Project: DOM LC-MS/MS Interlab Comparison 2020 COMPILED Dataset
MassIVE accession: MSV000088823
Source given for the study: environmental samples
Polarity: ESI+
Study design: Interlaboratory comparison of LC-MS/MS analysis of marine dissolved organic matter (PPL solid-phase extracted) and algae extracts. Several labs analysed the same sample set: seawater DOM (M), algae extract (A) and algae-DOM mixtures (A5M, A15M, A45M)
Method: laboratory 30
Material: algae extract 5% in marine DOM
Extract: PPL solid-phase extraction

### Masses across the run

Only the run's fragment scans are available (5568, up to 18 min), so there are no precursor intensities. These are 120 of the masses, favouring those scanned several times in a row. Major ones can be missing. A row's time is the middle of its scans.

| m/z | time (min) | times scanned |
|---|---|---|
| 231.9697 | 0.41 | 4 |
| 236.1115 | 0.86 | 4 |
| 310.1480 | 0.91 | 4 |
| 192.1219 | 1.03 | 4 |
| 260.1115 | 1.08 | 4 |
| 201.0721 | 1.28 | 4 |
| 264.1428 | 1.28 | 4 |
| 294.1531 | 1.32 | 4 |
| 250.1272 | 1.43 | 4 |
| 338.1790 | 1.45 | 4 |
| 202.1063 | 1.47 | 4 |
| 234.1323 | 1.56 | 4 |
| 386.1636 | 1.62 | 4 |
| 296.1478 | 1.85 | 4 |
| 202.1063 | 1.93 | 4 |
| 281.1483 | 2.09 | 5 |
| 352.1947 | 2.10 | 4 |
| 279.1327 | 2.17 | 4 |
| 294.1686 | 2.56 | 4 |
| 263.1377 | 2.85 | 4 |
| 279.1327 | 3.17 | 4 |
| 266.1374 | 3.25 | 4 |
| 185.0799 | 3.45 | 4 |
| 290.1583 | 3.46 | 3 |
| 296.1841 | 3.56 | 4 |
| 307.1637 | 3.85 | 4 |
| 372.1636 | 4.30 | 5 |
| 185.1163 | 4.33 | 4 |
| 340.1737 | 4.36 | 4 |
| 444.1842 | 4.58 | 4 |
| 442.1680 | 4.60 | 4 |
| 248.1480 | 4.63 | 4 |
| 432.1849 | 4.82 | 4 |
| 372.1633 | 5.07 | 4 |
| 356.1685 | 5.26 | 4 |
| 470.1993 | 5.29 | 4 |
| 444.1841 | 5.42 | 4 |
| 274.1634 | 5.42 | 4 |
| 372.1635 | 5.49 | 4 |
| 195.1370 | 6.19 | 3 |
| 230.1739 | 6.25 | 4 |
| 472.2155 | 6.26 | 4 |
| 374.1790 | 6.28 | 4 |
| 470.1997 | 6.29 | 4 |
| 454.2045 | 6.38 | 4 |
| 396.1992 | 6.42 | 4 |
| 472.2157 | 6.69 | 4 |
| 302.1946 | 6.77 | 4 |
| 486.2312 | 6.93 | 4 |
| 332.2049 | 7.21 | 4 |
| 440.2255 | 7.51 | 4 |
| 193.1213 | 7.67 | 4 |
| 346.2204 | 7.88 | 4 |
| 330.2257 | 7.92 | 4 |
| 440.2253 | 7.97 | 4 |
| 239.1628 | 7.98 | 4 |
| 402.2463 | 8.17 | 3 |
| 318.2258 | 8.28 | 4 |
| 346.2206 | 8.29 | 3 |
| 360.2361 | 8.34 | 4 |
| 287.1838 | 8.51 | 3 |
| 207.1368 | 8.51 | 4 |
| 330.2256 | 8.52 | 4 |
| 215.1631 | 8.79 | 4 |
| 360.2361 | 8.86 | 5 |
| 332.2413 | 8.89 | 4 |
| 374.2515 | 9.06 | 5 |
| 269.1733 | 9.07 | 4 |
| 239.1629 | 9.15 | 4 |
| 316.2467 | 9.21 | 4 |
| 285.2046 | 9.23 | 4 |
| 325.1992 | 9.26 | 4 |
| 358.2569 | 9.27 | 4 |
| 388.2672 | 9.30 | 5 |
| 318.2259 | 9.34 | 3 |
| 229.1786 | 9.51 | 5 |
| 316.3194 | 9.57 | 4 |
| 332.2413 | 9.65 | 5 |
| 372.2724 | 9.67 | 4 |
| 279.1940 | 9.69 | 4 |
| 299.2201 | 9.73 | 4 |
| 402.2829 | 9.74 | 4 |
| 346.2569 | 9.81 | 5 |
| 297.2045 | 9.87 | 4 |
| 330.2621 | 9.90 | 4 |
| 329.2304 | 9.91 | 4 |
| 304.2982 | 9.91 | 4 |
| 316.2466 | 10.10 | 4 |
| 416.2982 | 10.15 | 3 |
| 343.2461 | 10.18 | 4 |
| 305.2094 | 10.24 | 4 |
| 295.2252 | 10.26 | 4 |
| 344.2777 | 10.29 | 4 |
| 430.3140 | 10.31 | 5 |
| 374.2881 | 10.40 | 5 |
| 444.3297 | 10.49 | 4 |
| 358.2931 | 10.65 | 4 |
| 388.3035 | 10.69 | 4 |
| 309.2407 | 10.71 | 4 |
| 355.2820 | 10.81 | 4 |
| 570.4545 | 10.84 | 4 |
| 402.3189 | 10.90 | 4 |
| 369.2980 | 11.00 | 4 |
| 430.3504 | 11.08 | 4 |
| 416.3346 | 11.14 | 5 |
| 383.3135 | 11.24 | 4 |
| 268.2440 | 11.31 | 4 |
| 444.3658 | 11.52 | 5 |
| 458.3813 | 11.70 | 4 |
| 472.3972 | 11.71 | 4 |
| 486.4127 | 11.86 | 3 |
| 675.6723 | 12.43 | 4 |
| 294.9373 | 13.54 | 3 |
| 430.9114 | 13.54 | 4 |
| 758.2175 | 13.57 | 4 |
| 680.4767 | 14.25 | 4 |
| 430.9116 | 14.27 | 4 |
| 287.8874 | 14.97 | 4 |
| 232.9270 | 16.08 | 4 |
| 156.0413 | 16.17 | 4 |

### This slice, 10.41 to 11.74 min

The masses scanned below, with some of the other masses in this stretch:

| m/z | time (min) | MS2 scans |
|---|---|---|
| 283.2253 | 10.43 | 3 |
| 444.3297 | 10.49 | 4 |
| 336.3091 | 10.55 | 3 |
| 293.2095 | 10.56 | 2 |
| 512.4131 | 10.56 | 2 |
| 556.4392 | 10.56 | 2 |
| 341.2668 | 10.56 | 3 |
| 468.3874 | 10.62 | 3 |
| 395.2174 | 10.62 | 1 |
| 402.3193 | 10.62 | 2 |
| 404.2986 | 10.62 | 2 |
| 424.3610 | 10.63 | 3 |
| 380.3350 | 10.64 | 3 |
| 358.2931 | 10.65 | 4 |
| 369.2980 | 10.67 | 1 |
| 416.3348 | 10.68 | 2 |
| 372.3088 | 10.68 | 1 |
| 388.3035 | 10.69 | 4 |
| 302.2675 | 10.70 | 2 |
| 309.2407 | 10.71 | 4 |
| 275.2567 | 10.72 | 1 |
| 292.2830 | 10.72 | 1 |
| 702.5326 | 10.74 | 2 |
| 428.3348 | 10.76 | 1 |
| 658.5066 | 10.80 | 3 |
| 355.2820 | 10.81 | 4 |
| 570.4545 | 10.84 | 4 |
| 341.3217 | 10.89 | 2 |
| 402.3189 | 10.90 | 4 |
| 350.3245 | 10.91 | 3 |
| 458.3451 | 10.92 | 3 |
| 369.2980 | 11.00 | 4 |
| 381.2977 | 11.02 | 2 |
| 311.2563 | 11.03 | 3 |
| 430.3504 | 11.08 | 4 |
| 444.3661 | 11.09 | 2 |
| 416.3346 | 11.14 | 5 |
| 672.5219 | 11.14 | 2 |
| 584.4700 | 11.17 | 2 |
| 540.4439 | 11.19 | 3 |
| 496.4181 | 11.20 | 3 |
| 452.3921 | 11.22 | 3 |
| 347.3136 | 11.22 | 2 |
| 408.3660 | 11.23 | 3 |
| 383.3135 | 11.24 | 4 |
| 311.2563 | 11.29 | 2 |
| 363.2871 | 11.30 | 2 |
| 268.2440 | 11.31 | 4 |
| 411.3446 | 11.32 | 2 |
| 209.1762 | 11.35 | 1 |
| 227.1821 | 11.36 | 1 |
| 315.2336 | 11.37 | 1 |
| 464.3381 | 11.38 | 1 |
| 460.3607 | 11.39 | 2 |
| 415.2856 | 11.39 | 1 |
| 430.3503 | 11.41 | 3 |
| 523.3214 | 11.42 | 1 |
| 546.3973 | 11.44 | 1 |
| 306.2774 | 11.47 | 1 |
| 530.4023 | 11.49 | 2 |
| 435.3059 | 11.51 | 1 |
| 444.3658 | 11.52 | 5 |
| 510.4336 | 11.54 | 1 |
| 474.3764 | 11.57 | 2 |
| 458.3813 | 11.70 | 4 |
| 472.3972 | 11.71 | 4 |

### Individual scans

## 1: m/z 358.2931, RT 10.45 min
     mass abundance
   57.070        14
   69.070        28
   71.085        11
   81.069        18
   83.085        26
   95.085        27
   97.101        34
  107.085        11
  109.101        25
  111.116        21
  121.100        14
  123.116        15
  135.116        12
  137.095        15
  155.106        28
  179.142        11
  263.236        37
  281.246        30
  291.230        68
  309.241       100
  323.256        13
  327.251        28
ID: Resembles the [M+NH4]+ spectrum of Nephromopsic acid (CCCCCCCCCCCCCC1OC(=O)C(C)C1C(=O)O, m/z 344.2795); the precursor differs by +CH2. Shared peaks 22, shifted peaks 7. Ion C20H40NO4+, neutral C20H36O4. Treat the relationship as a lead only.
Assigned peaks: 57.070 = C4H9+ | 69.070 = C5H9+ | 71.085 = C5H11+ | 81.069 = C6H9+ | 83.085 = C6H11+ | 95.085 = C7H11+ | 97.101 = C7H13+ | 107.085 = C8H11+ | 109.101 = C8H13+ | 111.116 = C8H15+ | 121.100 = C9H13+ | 123.116 = C9H15+ | 135.116 = C10H15+ | 137.095 = C9H13O+ | 263.236 = C18H31O+ | 281.246 = C18H33O2+ (loss of C2H7NO2) | 291.230 = C19H31O2+ | 309.241 = C19H33O3+ | 323.256 = C20H35O3+ (loss of H2O + NH3) | 327.251 = C19H35O4+ (loss of CH5N)

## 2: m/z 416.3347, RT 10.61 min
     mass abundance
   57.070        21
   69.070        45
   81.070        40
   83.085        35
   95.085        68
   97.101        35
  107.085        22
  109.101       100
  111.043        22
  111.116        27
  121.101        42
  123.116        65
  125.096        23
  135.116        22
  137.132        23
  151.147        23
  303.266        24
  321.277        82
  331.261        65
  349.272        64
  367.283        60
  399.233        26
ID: Ion C23H46NO5+, likely [M+NH4]+ of C23H42O5; structure open. (p = 0.97).
Assigned peaks: 57.070 = C4H9+ | 69.070 = C5H9+ | 81.070 = C6H9+ | 83.085 = C6H11+ | 95.085 = C7H11+ | 97.101 = C7H13+ | 107.085 = C8H11+ | 109.101 = C8H13+ | 111.043 = C6H7O2+ | 111.116 = C8H15+ | 121.101 = C9H13+ | 123.116 = C9H15+ | 125.096 = C8H13O+ | 135.116 = C10H15+ | 137.132 = C10H17+ | 151.147 = C11H19+ | 321.277 = C21H37O2+ | 331.261 = C22H35O2+ | 349.272 = C22H37O3+ | 367.283 = C22H39O4+

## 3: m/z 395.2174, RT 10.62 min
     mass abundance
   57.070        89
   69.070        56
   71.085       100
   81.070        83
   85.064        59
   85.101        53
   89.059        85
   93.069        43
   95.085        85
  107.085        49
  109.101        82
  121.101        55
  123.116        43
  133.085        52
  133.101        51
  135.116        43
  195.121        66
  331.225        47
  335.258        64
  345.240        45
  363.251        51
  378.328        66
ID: Fragments with one fitting formula: 135.116 C10H15+, 133.101 C10H13+, 133.085 C6H13O3+, 123.116 C9H15+, 121.101 C9H13+, 109.101 C8H13+, 107.085 C8H11+, 95.085 C7H11+, 93.069 C7H9+, 89.059 C4H9O2+, 85.101 C6H13+, 85.064 C5H9O+, 81.070 C6H9+, 71.085 C5H11+, 69.070 C5H9+, 57.070 C4H9+. Candidate ion formulas, none certain: C18H36O7P+, score 0.30. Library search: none.

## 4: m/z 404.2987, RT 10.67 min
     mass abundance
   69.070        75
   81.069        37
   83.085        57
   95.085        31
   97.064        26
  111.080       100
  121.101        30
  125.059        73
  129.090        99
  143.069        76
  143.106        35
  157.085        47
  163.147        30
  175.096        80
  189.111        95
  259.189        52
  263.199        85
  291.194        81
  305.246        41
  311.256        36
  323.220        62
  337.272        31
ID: Ion C21H42NO6+, likely [M+NH4]+ of C21H38O6; structure open. (p = 0.92).
Assigned peaks: 69.070 = C5H9+ | 81.069 = C6H9+ | 83.085 = C6H11+ | 95.085 = C7H11+ | 97.064 = C6H9O+ | 111.080 = C7H11O+ | 121.101 = C9H13+ | 125.059 = C7H9O2+ | 129.090 = C7H13O2+ | 143.069 = C7H11O3+ | 143.106 = C8H15O2+ | 157.085 = C8H13O3+ | 163.147 = C12H19+ | 175.096 = C8H15O4+ | 189.111 = C9H17O4+ | 259.189 = C14H27O4+ (loss of C7H15NO2) | 291.194 = C18H27O3+ | 305.246 = C20H33O2+ | 311.256 = C19H35O3+ (loss of C2H7NO3) | 323.220 = C19H31O4+

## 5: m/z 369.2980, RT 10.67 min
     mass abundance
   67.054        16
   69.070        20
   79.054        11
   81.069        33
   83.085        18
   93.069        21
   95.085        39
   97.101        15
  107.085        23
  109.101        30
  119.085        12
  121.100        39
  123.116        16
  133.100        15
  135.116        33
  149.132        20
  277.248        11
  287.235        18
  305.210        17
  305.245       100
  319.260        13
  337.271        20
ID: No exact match. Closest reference: 11-deoxy Prostaglandin F1-beta, CCCCCC(O)C=CC1CCC(O)C1CCCCCCC(=O)O ([M+H]+ 341.2686), shifted by +28.0313 (+C2H4). (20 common, 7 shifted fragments) Formula C22H40O4, [M+H]+. The formula is firmer than the structure.
Assigned peaks: 67.054 = C5H7+ | 69.070 = C5H9+ | 79.054 = C6H7+ | 81.069 = C6H9+ | 83.085 = C6H11+ | 93.069 = C7H9+ | 95.085 = C7H11+ | 97.101 = C7H13+ | 107.085 = C8H11+ | 109.101 = C8H13+ | 119.085 = C9H11+ | 121.100 = C9H13+ | 123.116 = C9H15+ | 133.100 = C10H13+ | 135.116 = C10H15+ | 149.132 = C11H17+ | 287.235 = C20H31O+ | 305.245 = C20H33O2+

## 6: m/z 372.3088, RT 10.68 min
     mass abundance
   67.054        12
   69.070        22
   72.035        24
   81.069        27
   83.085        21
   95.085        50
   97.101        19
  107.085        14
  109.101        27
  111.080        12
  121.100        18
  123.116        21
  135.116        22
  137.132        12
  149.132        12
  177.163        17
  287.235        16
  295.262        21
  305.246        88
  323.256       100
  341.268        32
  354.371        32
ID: Ion C21H42NO4+, likely [M+NH4]+ of C21H38O4; structure open. (p = 0.94).
Assigned peaks: 67.054 = C5H7+ | 69.070 = C5H9+ | 81.069 = C6H9+ | 83.085 = C6H11+ | 95.085 = C7H11+ | 97.101 = C7H13+ | 107.085 = C8H11+ | 109.101 = C8H13+ | 111.080 = C7H11O+ | 121.100 = C9H13+ | 123.116 = C9H15+ | 135.116 = C10H15+ | 137.132 = C10H17+ | 149.132 = C11H17+ | 177.163 = C13H21+ | 287.235 = C20H31O+ | 295.262 = C19H35O2+ (loss of C2H7NO2) | 305.246 = C20H33O2+ | 323.256 = C20H35O3+

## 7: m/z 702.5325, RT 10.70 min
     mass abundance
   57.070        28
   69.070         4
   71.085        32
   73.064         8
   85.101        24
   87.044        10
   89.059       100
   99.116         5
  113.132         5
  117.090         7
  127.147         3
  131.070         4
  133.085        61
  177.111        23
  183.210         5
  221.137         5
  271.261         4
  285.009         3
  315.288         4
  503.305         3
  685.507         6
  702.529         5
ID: Ion C35H76NO12+, likely [M+NH4]+ of C35H72O12; structure open. (p = 0.95).
Assigned peaks: 57.070 = C4H9+ | 71.085 = C5H11+ | 73.064 = C4H9O+ | 85.101 = C6H13+ | 87.044 = C4H7O2+ | 89.059 = C4H9O2+ | 99.116 = C7H15+ | 113.132 = C8H17+ | 117.090 = C6H13O2+ | 131.070 = C6H11O3+ | 133.085 = C6H13O3+ | 177.111 = C8H17O4+ | 183.210 = C13H27+ | 221.137 = C10H21O5+ | 685.507 = C35H73O12+ (loss of NH3) | 702.529 = C35H76NO12+ precursor

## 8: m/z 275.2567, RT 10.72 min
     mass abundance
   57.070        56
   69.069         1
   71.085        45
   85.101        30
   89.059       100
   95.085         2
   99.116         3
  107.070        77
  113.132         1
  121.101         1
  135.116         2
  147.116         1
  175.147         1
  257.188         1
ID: Ion formula C16H35O3+; adduct and structure open. (p = 1.00).
Assigned peaks: 57.070 = C4H9+ | 71.085 = C5H11+ | 85.101 = C6H13+ (loss of C10H22O3) | 107.070 = C4H11O3+ (loss of C12H24)

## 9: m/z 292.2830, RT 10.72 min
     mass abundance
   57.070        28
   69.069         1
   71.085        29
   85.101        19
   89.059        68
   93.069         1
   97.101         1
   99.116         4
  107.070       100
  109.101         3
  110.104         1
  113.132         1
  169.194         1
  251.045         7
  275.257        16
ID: Ion C16H38NO3+, likely [M+NH4]+ of C16H34O3; structure open. (p = 0.83).
Assigned peaks: 57.070 = C4H9+ | 71.085 = C5H11+ | 85.101 = C6H13+ | 107.070 = C4H11O3+ (loss of C12H27N) | 275.257 = C16H35O3+ (loss of NH3)
Chance of each structure for C16H34O3 [M+NH4]+: 2-(2-dodecoxyethoxy)ethanol, CCCCCCCCCCCCOCCOCCO, p=0.48 | none of these, p=0.52

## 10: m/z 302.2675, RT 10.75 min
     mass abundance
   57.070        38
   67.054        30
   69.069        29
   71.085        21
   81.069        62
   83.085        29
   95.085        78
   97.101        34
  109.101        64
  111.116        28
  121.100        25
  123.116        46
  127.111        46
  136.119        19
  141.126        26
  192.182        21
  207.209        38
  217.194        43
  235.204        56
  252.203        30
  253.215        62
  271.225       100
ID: Ion formula C17H36NO3+; adduct and structure open. (p = 1.00).
Assigned peaks: 57.070 = C4H9+ | 67.054 = C5H7+ | 69.069 = C5H9+ | 71.085 = C5H11+ | 81.069 = C6H9+ | 83.085 = C6H11+ | 95.085 = C7H11+ | 97.101 = C7H13+ | 109.101 = C8H13+ | 111.116 = C8H15+ (loss of C9H21NO3) | 121.100 = C9H13+ | 123.116 = C9H15+ | 127.111 = C8H15O+ (loss of C9H21NO2) | 141.126 = C9H17O+ (loss of C8H19NO2) | 207.209 = C15H27+ | 217.194 = C16H25+ | 235.204 = C16H27O+ | 253.215 = C16H29O2+ | 271.225 = C16H31O3+ (loss of CH5N)

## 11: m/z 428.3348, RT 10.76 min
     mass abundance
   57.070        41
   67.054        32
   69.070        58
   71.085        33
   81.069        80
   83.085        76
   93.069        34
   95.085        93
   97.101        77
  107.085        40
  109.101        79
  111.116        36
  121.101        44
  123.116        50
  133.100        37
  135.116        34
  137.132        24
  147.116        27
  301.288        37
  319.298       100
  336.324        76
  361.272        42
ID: Ion formula C24H46NO5+; adduct and structure open. (p = 0.96).
Assigned peaks: 57.070 = C4H9+ | 67.054 = C5H7+ | 69.070 = C5H9+ | 71.085 = C5H11+ | 81.069 = C6H9+ | 83.085 = C6H11+ | 93.069 = C7H9+ | 95.085 = C7H11+ | 97.101 = C7H13+ | 107.085 = C8H11+ | 109.101 = C8H13+ | 111.116 = C8H15+ | 121.101 = C9H13+ | 123.116 = C9H15+ | 133.100 = C10H13+ | 135.116 = C10H15+ | 137.132 = C10H17+ | 147.116 = C11H15+ | 301.288 = C22H37+ | 319.298 = C22H39O+ (loss of C2H7NO4) | 336.324 = C22H42NO+ (loss of C2H4O4) | 361.272 = C23H37O3+

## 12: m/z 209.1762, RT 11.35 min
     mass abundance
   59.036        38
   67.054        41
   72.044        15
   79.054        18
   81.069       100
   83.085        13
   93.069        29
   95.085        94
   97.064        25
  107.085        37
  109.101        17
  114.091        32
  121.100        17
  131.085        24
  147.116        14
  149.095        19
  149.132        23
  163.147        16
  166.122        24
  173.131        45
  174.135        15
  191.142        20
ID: Fragments with one fitting formula: 166.122 C10H16NO+, 163.147 C12H19+, 149.132 C11H17+. No confident formula. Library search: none.

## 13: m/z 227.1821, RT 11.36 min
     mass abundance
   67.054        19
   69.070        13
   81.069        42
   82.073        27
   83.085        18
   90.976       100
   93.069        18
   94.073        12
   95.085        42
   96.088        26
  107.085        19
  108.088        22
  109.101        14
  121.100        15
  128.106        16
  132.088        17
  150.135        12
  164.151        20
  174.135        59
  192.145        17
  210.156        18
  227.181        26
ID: Ion formula C13H24NO2+; adduct and structure open. The selected precursor is its M+1 isotope peak.

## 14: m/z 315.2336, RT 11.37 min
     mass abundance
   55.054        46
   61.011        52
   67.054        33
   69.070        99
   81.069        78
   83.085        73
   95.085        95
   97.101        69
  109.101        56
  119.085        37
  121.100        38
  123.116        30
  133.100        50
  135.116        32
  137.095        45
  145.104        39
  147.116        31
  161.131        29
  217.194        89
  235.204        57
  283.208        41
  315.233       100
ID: Mass differences fit CH4O to 283.208. Candidate ion formulas, none certain: C18H35O2S+, score 0.89. The first would be C18H34O2S as [M+H]+. If C18H35O2S+: assigned ions: 283.208 C17H31OS+, 235.204 C16H27O+, 217.194 C16H25+, 161.131 C12H17+, 147.116 C11H15+, 145.104 C8H17S+, 137.095 C9H13O+, 135.116 C10H15+, 133.100 C10H13+, 123.116 C9H15+, 121.100 C9H13+, 119.085 C9H11+, 109.101 C8H13+, 97.101 C7H13+, 95.085 C7H11+, 83.085 C6H11+, 81.069 C6H9+, 69.070 C5H9+, 67.054 C5H7+, 61.011 C2H5S+, 55.054 C4H7+. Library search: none.

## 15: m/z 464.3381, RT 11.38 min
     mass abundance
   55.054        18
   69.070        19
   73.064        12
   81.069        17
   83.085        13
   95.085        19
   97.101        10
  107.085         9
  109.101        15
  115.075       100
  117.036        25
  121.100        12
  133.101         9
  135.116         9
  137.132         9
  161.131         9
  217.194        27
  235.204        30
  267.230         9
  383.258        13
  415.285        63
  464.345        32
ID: Ion C24H50NO5S+, likely [M+NH4]+ of C24H46O5S; structure open. (p = 0.84).
Assigned peaks: 55.054 = C4H7+ | 69.070 = C5H9+ | 73.064 = C4H9O+ | 81.069 = C6H9+ | 83.085 = C6H11+ | 95.085 = C7H11+ | 97.101 = C7H13+ | 107.085 = C8H11+ | 109.101 = C8H13+ | 115.075 = C6H11O2+ | 117.036 = C5H9OS+ | 121.100 = C9H13+ | 133.101 = C10H13+ | 135.116 = C10H15+ | 137.132 = C10H17+ | 161.131 = C12H17+ | 217.194 = C16H25+ | 235.204 = C16H27O+ | 267.230 = C17H31O2+ | 383.258 = C22H39O3S+ | 415.285 = C23H43O4S+

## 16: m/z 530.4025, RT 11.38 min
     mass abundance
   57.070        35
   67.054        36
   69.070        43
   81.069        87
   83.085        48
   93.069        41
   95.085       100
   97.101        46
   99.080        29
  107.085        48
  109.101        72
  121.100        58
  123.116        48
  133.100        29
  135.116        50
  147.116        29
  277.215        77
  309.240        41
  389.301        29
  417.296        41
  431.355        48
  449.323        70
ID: Ion C29H56NO7+, likely [M+NH4]+ of C29H52O7; structure open. A better scan would help confirm this. (p = 0.90).
Assigned peaks: 57.070 = C4H9+ | 67.054 = C5H7+ | 69.070 = C5H9+ | 81.069 = C6H9+ | 83.085 = C6H11+ | 93.069 = C7H9+ | 95.085 = C7H11+ | 97.101 = C7H13+ | 99.080 = C6H11O+ | 107.085 = C8H11+ | 109.101 = C8H13+ | 121.100 = C9H13+ | 123.116 = C9H15+ | 133.100 = C10H13+ | 135.116 = C10H15+ | 147.116 = C11H15+ | 277.215 = C18H29O2+ | 309.240 = C19H33O3+ | 417.296 = C26H41O4+ | 449.323 = C27H45O5+

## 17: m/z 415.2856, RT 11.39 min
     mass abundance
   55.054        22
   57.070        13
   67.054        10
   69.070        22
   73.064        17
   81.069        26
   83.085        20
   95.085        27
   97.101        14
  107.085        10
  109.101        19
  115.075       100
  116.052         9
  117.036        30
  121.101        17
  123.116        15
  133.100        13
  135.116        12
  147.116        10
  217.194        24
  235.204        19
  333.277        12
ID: Candidate ion formulas, none certain: C23H43O4S+, score 0.51. If C23H43O4S+: fragments: 333.277 C22H37O2+, 235.204 C16H27O+, 217.194 C16H25+, 147.116 C11H15+, 135.116 C10H15+, 133.100 C10H13+, 123.116 C9H15+, 121.101 C9H13+, 117.036 C5H9OS+, 115.075 C6H11O2+, 109.101 C8H13+, 107.085 C8H11+, 97.101 C7H13+, 95.085 C7H11+, 83.085 C6H11+, 81.069 C6H9+, 73.064 C4H9O+, 69.070 C5H9+, 67.054 C5H7+, 57.070 C4H9+, 55.054 C4H7+. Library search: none.

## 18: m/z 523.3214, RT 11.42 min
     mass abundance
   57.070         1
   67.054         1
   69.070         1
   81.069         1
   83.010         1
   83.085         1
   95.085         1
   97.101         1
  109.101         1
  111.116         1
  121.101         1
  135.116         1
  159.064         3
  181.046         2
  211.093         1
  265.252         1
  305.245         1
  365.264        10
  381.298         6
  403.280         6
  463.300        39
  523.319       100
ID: Ion C27H48NaO8+, likely [M+Na]+ of C27H48O8; structure open. (p = 1.00).
Assigned peaks: 159.064 = C7H11O4+ | 181.046 = C7H10NaO4+ | 365.264 = C20H38NaO4+ (loss of C7H10O4) | 381.298 = C23H41O4+ (loss of C4H7NaO4) | 403.280 = C23H40NaO4+ (loss of C4H8O4) | 463.300 = C25H44NaO6+ (loss of C2H4O2) | 523.319 = C27H48NaO8+ precursor

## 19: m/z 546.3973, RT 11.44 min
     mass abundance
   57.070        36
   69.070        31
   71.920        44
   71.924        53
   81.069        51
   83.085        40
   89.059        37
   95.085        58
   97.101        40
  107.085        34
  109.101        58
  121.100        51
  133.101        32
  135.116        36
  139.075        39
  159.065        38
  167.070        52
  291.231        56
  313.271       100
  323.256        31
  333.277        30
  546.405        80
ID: Candidate ion formulas, none certain: C29H56NO8+, score 0.70. If C29H56NO8+: assigned product ions: 323.256 C20H35O3+, 313.271 C19H37O3+, 291.231 C19H31O2+, 167.070 C9H11O3+, 159.065 C7H11O4+, 139.075 C8H11O2+, 135.116 C10H15+, 133.101 C10H13+, 121.100 C9H13+, 109.101 C8H13+, 107.085 C8H11+, 97.101 C7H13+, 95.085 C7H11+, 83.085 C6H11+, 81.069 C6H9+, 69.070 C5H9+, 57.070 C4H9+. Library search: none.

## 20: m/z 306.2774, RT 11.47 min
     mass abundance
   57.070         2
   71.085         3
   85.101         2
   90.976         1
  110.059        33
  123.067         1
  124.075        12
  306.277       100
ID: [M+H]+ of C20H35NO; a weak lead is 4-(tetradecylamino)phenol, CCCCCCCCCCCCCCNc1ccc(O)cc1 or something close to it. (p = 0.62).
Assigned peaks: 57.070 = C4H9+ | 71.085 = C5H11+ | 85.101 = C6H13+ | 110.059 = C6H8NO+ (loss of C14H28) | 124.075 = C7H10NO+ (loss of C13H26) | 306.277 = C20H36NO+ precursor

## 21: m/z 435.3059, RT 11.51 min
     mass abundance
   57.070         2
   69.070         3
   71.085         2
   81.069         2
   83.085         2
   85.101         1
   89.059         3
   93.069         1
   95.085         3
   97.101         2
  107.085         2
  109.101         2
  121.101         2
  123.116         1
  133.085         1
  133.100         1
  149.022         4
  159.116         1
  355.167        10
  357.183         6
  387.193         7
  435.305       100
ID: Ion C24H44NaO5+, likely [M+Na]+ of C24H44O5; structure open. Another ion of the same compound would help confirm this. (p = 0.93).
Assigned peaks: 57.070 = C4H9+ | 69.070 = C5H9+ | 71.085 = C5H11+ | 81.069 = C6H9+ | 83.085 = C6H11+ | 85.101 = C6H13+ | 93.069 = C7H9+ | 95.085 = C7H11+ | 97.101 = C7H13+ | 107.085 = C8H11+ | 109.101 = C8H13+ | 121.101 = C9H13+ | 123.116 = C9H15+ | 133.100 = C10H13+ | 159.116 = C12H15+ | 435.305 = C24H44NaO5+ precursor

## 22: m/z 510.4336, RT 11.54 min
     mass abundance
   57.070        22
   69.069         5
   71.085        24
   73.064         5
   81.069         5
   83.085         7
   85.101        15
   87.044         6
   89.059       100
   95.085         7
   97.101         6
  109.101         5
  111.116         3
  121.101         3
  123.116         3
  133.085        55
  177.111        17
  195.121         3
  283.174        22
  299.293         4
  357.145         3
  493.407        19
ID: [M+NH4]+ of C27H56O7; a weak lead is CCCCCCCCCCCCCCCOCCOCCOCCOCCOCCOCCO or something close to it. (p = 0.62). Class: Organooxygen compounds.
Assigned peaks: 57.070 = C4H9+ | 69.069 = C5H9+ | 71.085 = C5H11+ | 73.064 = C4H9O+ | 81.069 = C6H9+ | 83.085 = C6H11+ | 85.101 = C6H13+ | 87.044 = C4H7O2+ | 95.085 = C7H11+ | 97.101 = C7H13+ | 109.101 = C8H13+ | 283.174 = C12H27O7+ | 493.407 = C27H57O7+ (loss of NH3)

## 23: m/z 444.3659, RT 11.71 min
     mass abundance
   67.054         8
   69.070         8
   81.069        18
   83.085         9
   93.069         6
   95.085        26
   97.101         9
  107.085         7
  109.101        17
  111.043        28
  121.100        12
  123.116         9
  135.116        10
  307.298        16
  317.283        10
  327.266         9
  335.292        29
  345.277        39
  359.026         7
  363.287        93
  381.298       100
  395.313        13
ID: Ion C25H50NO5+, likely [M+NH4]+ of C25H46O5; structure open. (p = 0.98).
Assigned peaks: 67.054 = C5H7+ | 69.070 = C5H9+ | 81.069 = C6H9+ | 83.085 = C6H11+ | 93.069 = C7H9+ | 95.085 = C7H11+ | 97.101 = C7H13+ | 107.085 = C8H11+ | 109.101 = C8H13+ | 111.043 = C6H7O2+ | 121.100 = C9H13+ | 123.116 = C9H15+ | 135.116 = C10H15+ | 307.298 = C21H39O+ (loss of C4H11NO4) | 317.283 = C22H37O+ | 327.266 = C23H35O+ | 335.292 = C22H39O2+ | 345.277 = C23H37O2+ | 363.287 = C23H39O3+ | 381.298 = C23H41O4+ | 395.313 = C24H43O4+

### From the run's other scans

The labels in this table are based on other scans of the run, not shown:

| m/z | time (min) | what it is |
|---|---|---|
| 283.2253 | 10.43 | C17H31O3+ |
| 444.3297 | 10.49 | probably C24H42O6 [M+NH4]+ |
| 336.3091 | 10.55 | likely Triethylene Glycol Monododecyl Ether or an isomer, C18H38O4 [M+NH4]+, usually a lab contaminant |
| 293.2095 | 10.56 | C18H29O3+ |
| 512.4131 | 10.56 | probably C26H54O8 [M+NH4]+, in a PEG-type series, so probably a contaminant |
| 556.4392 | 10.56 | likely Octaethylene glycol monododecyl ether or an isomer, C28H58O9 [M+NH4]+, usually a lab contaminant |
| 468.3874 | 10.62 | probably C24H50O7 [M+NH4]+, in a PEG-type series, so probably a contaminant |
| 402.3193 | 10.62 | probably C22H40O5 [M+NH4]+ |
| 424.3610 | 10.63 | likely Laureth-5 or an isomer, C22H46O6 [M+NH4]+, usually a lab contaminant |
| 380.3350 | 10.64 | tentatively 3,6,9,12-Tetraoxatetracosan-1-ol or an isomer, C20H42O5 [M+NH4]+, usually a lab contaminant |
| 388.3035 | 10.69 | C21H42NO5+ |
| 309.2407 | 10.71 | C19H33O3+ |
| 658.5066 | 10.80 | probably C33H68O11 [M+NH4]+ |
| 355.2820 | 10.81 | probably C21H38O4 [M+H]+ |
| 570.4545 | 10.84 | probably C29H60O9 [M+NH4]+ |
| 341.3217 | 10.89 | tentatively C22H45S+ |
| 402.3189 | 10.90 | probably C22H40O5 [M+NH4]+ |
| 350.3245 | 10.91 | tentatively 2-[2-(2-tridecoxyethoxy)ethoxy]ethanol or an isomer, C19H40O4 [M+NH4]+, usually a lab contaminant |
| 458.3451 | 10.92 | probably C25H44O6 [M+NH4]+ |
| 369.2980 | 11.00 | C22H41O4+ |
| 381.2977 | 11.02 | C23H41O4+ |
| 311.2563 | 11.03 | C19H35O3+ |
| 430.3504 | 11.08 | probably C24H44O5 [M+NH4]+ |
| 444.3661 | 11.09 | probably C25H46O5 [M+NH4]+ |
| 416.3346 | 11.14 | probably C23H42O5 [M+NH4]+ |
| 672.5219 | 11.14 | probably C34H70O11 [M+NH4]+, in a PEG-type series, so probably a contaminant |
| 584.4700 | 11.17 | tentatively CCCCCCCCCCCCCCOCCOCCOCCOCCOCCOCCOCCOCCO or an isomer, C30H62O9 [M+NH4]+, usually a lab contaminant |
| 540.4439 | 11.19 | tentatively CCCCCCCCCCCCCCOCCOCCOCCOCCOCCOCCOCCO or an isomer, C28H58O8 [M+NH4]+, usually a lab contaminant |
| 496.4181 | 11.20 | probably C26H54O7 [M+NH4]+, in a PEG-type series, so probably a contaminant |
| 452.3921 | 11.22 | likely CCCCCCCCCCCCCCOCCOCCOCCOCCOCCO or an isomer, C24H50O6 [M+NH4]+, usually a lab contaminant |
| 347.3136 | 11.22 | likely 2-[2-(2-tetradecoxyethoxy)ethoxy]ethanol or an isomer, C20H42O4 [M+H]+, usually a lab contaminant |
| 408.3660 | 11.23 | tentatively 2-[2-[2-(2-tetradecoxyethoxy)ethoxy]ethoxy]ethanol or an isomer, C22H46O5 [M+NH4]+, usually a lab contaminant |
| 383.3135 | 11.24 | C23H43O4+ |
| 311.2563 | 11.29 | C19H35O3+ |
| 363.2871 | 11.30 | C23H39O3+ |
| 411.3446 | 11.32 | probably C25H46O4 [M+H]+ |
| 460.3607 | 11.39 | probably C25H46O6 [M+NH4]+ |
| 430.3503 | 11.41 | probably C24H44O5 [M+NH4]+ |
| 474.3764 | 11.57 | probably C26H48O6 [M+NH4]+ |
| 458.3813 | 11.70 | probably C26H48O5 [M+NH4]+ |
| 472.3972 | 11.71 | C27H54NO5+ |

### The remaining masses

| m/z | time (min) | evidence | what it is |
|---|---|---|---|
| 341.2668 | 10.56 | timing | probably [M+H]+ of the molecule that gives 358.2931 (C20H36O4) |
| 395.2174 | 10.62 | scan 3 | not assigned |
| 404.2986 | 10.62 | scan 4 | probably C21H38O6 [M+NH4]+ |
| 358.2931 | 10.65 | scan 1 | probably C20H36O4 [M+NH4]+ |
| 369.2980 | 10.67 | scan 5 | probably C22H40O4 [M+H]+ |
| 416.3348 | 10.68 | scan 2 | probably C23H42O5 [M+NH4]+ |
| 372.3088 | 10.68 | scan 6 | probably C21H38O4 [M+NH4]+ |
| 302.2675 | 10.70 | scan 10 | C17H36NO3+ |
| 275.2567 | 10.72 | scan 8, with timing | probably [M+H]+ of the molecule that gives 292.2830 (C16H34O3), in a PEG-type series, so probably a contaminant |
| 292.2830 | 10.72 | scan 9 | probably C16H34O3 [M+NH4]+, in a PEG-type series, so probably a contaminant |
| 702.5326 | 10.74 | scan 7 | probably C35H72O12 [M+NH4]+ |
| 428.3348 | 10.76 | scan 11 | C24H46NO5+ |
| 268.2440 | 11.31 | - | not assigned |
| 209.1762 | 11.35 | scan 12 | not assigned |
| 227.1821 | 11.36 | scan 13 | perhaps an isotope peak of C13H24NO2+ |
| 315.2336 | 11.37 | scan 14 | not assigned |
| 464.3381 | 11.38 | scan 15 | probably C24H46O5S [M+NH4]+ |
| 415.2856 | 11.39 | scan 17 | not assigned |
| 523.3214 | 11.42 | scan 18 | probably C27H48O8 [M+Na]+ |
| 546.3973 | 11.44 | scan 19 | not assigned |
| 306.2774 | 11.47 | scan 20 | tentatively 4-(tetradecylamino)phenol or an isomer, C20H35NO [M+H]+ |
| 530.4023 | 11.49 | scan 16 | probably C29H52O7 [M+NH4]+ |
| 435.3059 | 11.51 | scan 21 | probably C24H44O5 [M+Na]+ |
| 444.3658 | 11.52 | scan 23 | probably C25H46O5 [M+NH4]+ |
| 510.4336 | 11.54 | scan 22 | tentatively CCCCCCCCCCCCCCCOCCOCCOCCOCCOCCOCCO or an isomer, C27H56O7 [M+NH4]+, usually a lab contaminant |

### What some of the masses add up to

- At 10.65 min, 2 masses probably come from one molecule, C20H36O4: 358.2931 [M+NH4]+ and 341.2668 [M+H]+.
- At 10.72 min, 2 masses probably come from one molecule, C16H34O3, in a PEG-type series, so probably a contaminant: 292.2830 [M+NH4]+ and 275.2567 [M+H]+.